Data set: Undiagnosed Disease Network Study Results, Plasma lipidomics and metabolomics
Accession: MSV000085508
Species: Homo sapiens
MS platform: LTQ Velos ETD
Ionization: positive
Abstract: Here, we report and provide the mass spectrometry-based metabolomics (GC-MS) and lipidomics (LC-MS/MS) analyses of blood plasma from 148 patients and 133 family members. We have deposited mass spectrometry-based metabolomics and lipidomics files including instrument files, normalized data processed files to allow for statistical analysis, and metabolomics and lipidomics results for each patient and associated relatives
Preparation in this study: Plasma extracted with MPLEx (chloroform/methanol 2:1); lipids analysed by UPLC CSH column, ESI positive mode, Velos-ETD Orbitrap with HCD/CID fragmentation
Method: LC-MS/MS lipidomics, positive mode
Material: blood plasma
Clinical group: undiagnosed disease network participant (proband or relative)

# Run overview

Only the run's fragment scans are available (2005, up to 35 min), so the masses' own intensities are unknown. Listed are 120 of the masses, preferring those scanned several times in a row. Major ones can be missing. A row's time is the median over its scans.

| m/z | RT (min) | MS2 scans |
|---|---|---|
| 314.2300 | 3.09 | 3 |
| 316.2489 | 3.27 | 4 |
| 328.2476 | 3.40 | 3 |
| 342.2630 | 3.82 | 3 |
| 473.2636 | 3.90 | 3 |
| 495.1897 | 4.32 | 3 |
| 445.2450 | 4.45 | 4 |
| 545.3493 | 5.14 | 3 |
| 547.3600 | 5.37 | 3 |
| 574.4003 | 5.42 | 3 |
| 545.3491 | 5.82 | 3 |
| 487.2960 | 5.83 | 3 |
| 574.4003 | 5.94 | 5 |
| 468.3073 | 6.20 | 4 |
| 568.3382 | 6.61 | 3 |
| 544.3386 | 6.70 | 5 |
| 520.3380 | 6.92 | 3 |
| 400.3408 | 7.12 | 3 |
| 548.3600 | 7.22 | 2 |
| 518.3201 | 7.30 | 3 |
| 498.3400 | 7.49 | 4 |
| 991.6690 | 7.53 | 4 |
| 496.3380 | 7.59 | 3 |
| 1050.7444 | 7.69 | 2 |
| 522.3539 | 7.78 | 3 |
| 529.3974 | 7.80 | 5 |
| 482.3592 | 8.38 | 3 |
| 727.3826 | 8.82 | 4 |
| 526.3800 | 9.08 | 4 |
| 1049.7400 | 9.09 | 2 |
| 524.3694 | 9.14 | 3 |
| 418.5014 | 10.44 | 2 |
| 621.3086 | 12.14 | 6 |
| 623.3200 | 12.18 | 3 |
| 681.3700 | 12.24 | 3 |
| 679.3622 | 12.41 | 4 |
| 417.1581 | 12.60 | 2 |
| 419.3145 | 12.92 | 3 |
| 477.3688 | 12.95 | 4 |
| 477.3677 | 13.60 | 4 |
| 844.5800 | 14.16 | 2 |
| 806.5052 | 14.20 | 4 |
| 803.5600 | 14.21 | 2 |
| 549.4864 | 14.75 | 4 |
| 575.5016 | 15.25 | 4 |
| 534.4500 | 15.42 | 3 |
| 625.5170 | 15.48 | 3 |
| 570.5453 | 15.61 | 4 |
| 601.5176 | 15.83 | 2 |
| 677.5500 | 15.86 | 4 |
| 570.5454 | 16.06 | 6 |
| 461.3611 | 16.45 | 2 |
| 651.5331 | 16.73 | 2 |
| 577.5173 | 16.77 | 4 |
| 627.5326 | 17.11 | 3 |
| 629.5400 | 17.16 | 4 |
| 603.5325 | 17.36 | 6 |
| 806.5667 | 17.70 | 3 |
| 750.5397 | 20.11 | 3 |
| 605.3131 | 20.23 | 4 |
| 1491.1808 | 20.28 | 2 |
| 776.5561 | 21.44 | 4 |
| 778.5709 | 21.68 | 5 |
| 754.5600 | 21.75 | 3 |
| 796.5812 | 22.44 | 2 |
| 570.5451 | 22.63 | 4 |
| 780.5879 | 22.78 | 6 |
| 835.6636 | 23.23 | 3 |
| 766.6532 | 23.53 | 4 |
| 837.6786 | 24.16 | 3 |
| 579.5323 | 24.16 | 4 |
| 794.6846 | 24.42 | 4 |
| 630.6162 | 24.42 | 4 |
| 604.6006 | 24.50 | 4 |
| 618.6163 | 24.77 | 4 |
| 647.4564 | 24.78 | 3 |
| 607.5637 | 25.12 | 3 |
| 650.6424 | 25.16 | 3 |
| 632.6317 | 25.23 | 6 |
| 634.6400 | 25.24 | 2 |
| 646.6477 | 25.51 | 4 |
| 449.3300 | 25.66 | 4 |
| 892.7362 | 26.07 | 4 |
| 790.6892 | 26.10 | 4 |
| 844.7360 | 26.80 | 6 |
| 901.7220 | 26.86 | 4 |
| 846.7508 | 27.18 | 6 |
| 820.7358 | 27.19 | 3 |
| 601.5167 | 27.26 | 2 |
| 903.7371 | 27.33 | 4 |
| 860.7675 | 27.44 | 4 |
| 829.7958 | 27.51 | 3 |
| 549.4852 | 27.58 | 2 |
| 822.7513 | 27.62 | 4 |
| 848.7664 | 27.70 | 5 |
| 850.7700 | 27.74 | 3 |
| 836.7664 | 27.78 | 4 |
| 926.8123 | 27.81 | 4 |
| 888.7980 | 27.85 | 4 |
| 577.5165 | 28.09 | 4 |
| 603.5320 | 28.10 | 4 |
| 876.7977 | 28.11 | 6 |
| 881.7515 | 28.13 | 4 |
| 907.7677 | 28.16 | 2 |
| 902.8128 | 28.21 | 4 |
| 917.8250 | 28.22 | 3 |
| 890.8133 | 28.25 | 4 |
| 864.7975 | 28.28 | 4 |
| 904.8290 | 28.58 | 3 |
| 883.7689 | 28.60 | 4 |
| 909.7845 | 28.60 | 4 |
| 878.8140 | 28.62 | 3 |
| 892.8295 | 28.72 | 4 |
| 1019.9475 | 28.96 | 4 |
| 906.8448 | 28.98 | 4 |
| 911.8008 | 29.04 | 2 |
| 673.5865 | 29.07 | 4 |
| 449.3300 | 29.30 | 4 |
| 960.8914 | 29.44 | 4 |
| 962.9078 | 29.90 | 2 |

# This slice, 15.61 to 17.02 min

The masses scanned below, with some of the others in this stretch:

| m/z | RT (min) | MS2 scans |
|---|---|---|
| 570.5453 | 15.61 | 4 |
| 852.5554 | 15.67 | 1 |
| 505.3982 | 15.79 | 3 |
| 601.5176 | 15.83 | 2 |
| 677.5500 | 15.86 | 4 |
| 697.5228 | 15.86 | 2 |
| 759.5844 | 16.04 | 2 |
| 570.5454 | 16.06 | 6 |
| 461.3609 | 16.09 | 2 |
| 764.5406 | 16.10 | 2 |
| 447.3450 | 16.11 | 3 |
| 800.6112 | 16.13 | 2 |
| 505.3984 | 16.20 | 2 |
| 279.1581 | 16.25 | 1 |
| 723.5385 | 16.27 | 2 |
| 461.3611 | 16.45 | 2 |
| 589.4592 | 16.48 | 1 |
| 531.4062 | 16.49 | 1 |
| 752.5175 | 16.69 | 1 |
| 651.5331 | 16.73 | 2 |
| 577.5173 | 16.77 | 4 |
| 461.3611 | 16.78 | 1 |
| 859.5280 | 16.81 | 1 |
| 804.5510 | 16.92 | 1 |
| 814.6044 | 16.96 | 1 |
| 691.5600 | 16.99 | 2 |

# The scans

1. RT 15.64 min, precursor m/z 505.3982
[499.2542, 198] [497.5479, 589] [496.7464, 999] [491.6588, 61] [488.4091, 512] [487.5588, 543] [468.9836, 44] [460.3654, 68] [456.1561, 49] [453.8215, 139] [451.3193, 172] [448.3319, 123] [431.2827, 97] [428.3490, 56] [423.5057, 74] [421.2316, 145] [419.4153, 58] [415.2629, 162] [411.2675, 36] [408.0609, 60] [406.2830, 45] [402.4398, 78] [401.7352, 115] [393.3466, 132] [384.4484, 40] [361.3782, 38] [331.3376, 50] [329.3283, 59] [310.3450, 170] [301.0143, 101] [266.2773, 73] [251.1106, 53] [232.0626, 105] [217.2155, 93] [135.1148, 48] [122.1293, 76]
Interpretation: Tentative composition C30H53N2O4+. This scan alone may not settle the call. Some main peaks are unassigned, so the spectrum may be mixed.

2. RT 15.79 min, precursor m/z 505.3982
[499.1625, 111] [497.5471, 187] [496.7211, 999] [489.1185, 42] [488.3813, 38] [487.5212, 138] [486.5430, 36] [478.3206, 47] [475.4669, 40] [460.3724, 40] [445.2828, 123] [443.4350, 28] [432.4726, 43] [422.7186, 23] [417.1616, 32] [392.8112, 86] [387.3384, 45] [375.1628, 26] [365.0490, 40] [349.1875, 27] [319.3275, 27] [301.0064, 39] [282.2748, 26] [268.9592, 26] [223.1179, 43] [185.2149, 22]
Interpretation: Tentative composition C30H53N2O4+. This scan alone may not settle the call. Some main peaks are unassigned, so the spectrum may be mixed.

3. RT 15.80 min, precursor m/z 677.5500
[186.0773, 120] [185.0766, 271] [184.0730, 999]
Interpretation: Reads as inorganic or metal-containing ion. This scan alone may not settle the call.

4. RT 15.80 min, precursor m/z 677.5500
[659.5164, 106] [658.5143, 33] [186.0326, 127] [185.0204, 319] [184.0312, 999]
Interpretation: Reads as inorganic or metal-containing ion. This scan alone may not settle the call.

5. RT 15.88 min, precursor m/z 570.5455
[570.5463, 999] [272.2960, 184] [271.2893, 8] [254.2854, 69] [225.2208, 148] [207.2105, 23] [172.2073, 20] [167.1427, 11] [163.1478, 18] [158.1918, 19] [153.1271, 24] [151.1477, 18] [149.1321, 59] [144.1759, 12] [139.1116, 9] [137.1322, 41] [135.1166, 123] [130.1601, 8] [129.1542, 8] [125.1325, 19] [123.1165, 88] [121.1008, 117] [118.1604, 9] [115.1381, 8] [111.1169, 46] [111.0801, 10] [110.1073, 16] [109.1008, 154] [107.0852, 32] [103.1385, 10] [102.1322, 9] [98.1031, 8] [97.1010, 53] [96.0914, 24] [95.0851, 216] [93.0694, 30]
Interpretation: Small ions: 167.1427 C11H19O+, 163.1478 C12H19+, 153.1271 C10H17O+, 151.1477 C11H19+, 149.1321 C11H17+, 137.1322 C10H17+, 135.1166 C10H15+, 125.1325 C9H17+, 123.1165 C9H15+, 121.1008 C9H13+, 111.1169 C8H15+, 109.1008 C8H13+, 107.0852 C8H11+, 97.1010 C7H13+, 95.0851 C7H11+, 93.0694 C7H9+. No formula scored well. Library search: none.

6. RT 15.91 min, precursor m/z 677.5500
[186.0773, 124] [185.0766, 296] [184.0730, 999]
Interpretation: Reads as inorganic or metal-containing ion. This scan alone may not settle the call.

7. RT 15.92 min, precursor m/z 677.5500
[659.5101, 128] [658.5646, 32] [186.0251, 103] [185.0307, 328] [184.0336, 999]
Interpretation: Reads as inorganic or metal-containing ion. This scan alone may not settle the call.

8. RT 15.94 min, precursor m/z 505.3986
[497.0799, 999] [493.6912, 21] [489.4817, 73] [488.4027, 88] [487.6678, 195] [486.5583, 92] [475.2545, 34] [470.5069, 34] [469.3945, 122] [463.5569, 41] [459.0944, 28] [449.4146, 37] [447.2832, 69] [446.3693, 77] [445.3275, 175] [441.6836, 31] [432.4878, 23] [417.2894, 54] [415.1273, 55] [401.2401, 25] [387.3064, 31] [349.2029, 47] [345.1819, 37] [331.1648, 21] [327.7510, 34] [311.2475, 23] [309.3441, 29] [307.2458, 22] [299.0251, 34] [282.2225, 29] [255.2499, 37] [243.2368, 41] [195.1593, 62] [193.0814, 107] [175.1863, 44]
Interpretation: Tentative composition C30H53N2O4+. This scan alone may not settle the call. Some main peaks are unassigned, so the spectrum may be mixed.

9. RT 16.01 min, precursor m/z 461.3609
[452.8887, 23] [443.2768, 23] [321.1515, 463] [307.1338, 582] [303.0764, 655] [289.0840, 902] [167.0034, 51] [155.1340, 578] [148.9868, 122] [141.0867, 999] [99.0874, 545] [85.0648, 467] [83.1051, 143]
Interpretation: Tentative composition C29H49O4+. This scan alone may not settle the call. Some main peaks are unassigned, so the spectrum may be mixed.

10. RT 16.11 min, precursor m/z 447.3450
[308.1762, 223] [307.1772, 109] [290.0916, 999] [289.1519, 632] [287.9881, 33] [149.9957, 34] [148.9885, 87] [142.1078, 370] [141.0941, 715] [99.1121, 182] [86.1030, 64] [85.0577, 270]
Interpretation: The ion is C28H47O4+. This scan alone may not settle the call. Some main peaks are unassigned, so the spectrum may be mixed.

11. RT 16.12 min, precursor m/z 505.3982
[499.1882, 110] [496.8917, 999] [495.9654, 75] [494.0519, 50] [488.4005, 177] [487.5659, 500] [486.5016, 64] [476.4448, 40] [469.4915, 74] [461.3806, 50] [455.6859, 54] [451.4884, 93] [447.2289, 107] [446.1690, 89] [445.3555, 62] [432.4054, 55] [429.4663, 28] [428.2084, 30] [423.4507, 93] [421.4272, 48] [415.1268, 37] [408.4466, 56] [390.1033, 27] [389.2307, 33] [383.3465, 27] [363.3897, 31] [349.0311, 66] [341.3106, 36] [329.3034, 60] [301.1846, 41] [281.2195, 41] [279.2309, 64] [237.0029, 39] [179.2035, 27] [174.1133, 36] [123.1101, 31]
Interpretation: The ion is C30H53N2O4+. This scan alone may not settle the call. Some main peaks are unassigned, so the spectrum may be mixed.

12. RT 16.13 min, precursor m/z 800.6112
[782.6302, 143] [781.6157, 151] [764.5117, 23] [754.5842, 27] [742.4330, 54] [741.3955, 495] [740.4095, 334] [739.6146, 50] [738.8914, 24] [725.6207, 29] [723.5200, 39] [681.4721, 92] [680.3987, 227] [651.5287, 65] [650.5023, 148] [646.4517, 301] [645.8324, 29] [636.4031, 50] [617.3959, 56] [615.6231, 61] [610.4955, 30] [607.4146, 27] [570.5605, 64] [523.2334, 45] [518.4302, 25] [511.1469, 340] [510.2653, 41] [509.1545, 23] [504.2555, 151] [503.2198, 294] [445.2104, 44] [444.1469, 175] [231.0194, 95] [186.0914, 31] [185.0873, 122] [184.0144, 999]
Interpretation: Tentative composition C45H87NO8P+. This scan alone may not settle the call.

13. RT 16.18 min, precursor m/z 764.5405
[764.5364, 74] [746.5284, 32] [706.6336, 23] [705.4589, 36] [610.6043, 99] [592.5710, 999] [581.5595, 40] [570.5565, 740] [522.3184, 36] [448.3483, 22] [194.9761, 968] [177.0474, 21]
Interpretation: Tentative composition C40H79NO10P+.

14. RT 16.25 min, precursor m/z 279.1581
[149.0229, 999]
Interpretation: Ion C16H23O4+, likely [M+H]+ of C16H22O4; structure open.
Ranked candidates for C16H22O4 [M+H]+: Dibutyl phthalate, CCCCOC(=O)c1ccccc1C(=O)OCCCC (0.27); Diisobutyl phthalate, CC(C)COC(=O)c1ccccc1C(=O)OCC(C)C (0.08); Octyl hydrogen phthalate, CCCCCCCCOC(=O)c1ccccc1C(=O)O (0.07); something else (0.58)
Peaks: 149.0229 = C8H5O3+

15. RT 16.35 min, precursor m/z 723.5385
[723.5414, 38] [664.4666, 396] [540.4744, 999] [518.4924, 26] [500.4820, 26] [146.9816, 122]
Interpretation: A weak lead: SM 34:2;O2, C39H77N2O6P, [M+Na]+.
Peaks: 146.9816 = C2H5NaO4P+; 664.4666 = C36H68NNaO6P+ (loss of C3H9N); 723.5414 = precursor

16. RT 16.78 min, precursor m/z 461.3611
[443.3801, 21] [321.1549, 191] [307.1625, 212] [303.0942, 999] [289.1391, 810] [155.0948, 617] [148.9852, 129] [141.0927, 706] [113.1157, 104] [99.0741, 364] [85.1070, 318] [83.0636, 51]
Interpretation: Tentative composition C29H49O4+. This scan alone may not settle the call. Some main peaks are unassigned, so the spectrum may be mixed.

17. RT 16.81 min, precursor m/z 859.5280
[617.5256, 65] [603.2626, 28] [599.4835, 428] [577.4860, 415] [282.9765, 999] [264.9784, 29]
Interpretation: Tentative composition C45H80O13P+. This scan alone may not settle the call.

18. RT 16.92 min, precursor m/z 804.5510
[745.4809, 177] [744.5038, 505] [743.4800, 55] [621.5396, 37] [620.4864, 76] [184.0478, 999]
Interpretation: Tentative composition C46H79NO8P+. This scan alone may not settle the call.

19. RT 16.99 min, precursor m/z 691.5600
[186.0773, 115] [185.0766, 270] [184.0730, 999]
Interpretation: Reads as inorganic or metal-containing ion. This scan alone may not settle the call.

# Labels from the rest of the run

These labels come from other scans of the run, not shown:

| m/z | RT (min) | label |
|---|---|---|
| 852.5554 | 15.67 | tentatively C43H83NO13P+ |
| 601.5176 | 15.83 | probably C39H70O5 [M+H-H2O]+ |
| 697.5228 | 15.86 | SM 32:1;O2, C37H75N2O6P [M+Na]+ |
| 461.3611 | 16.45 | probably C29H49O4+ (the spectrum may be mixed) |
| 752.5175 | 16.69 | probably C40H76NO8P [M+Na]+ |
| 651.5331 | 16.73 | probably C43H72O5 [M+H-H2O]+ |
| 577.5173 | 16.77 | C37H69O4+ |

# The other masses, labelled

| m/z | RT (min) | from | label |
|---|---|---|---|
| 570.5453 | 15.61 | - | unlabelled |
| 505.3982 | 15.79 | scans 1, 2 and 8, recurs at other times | tentatively C30H53N2O4+ (the spectrum may be mixed) (perhaps background, or a peak's tail) |
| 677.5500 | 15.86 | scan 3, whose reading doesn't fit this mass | unlabelled |
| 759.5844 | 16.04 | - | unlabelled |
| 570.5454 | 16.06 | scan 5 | unlabelled |
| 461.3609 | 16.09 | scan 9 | tentatively C29H49O4+ (the spectrum may be mixed) |
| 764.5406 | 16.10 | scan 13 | tentatively C40H79NO10P+ |
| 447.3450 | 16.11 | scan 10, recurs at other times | probably C28H47O4+ (the spectrum may be mixed) (perhaps background, or a peak's tail) |
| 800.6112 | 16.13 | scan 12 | tentatively C45H87NO8P+ |
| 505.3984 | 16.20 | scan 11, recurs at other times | probably C30H53N2O4+ (the spectrum may be mixed) (perhaps background, or a peak's tail) |
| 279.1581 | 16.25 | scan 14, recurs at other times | probably C16H22O4 [M+H]+ (perhaps background, or a peak's tail) |
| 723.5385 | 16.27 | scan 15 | tentatively SM 34:2;O2, C39H77N2O6P [M+Na]+ |
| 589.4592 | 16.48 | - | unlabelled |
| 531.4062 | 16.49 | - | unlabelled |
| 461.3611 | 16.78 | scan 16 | tentatively C29H49O4+ (the spectrum may be mixed) |
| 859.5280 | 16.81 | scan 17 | tentatively C45H80O13P+ |
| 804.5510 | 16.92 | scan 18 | tentatively C46H79NO8P+ |
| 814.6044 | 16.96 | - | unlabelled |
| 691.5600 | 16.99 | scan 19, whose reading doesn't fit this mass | unlabelled |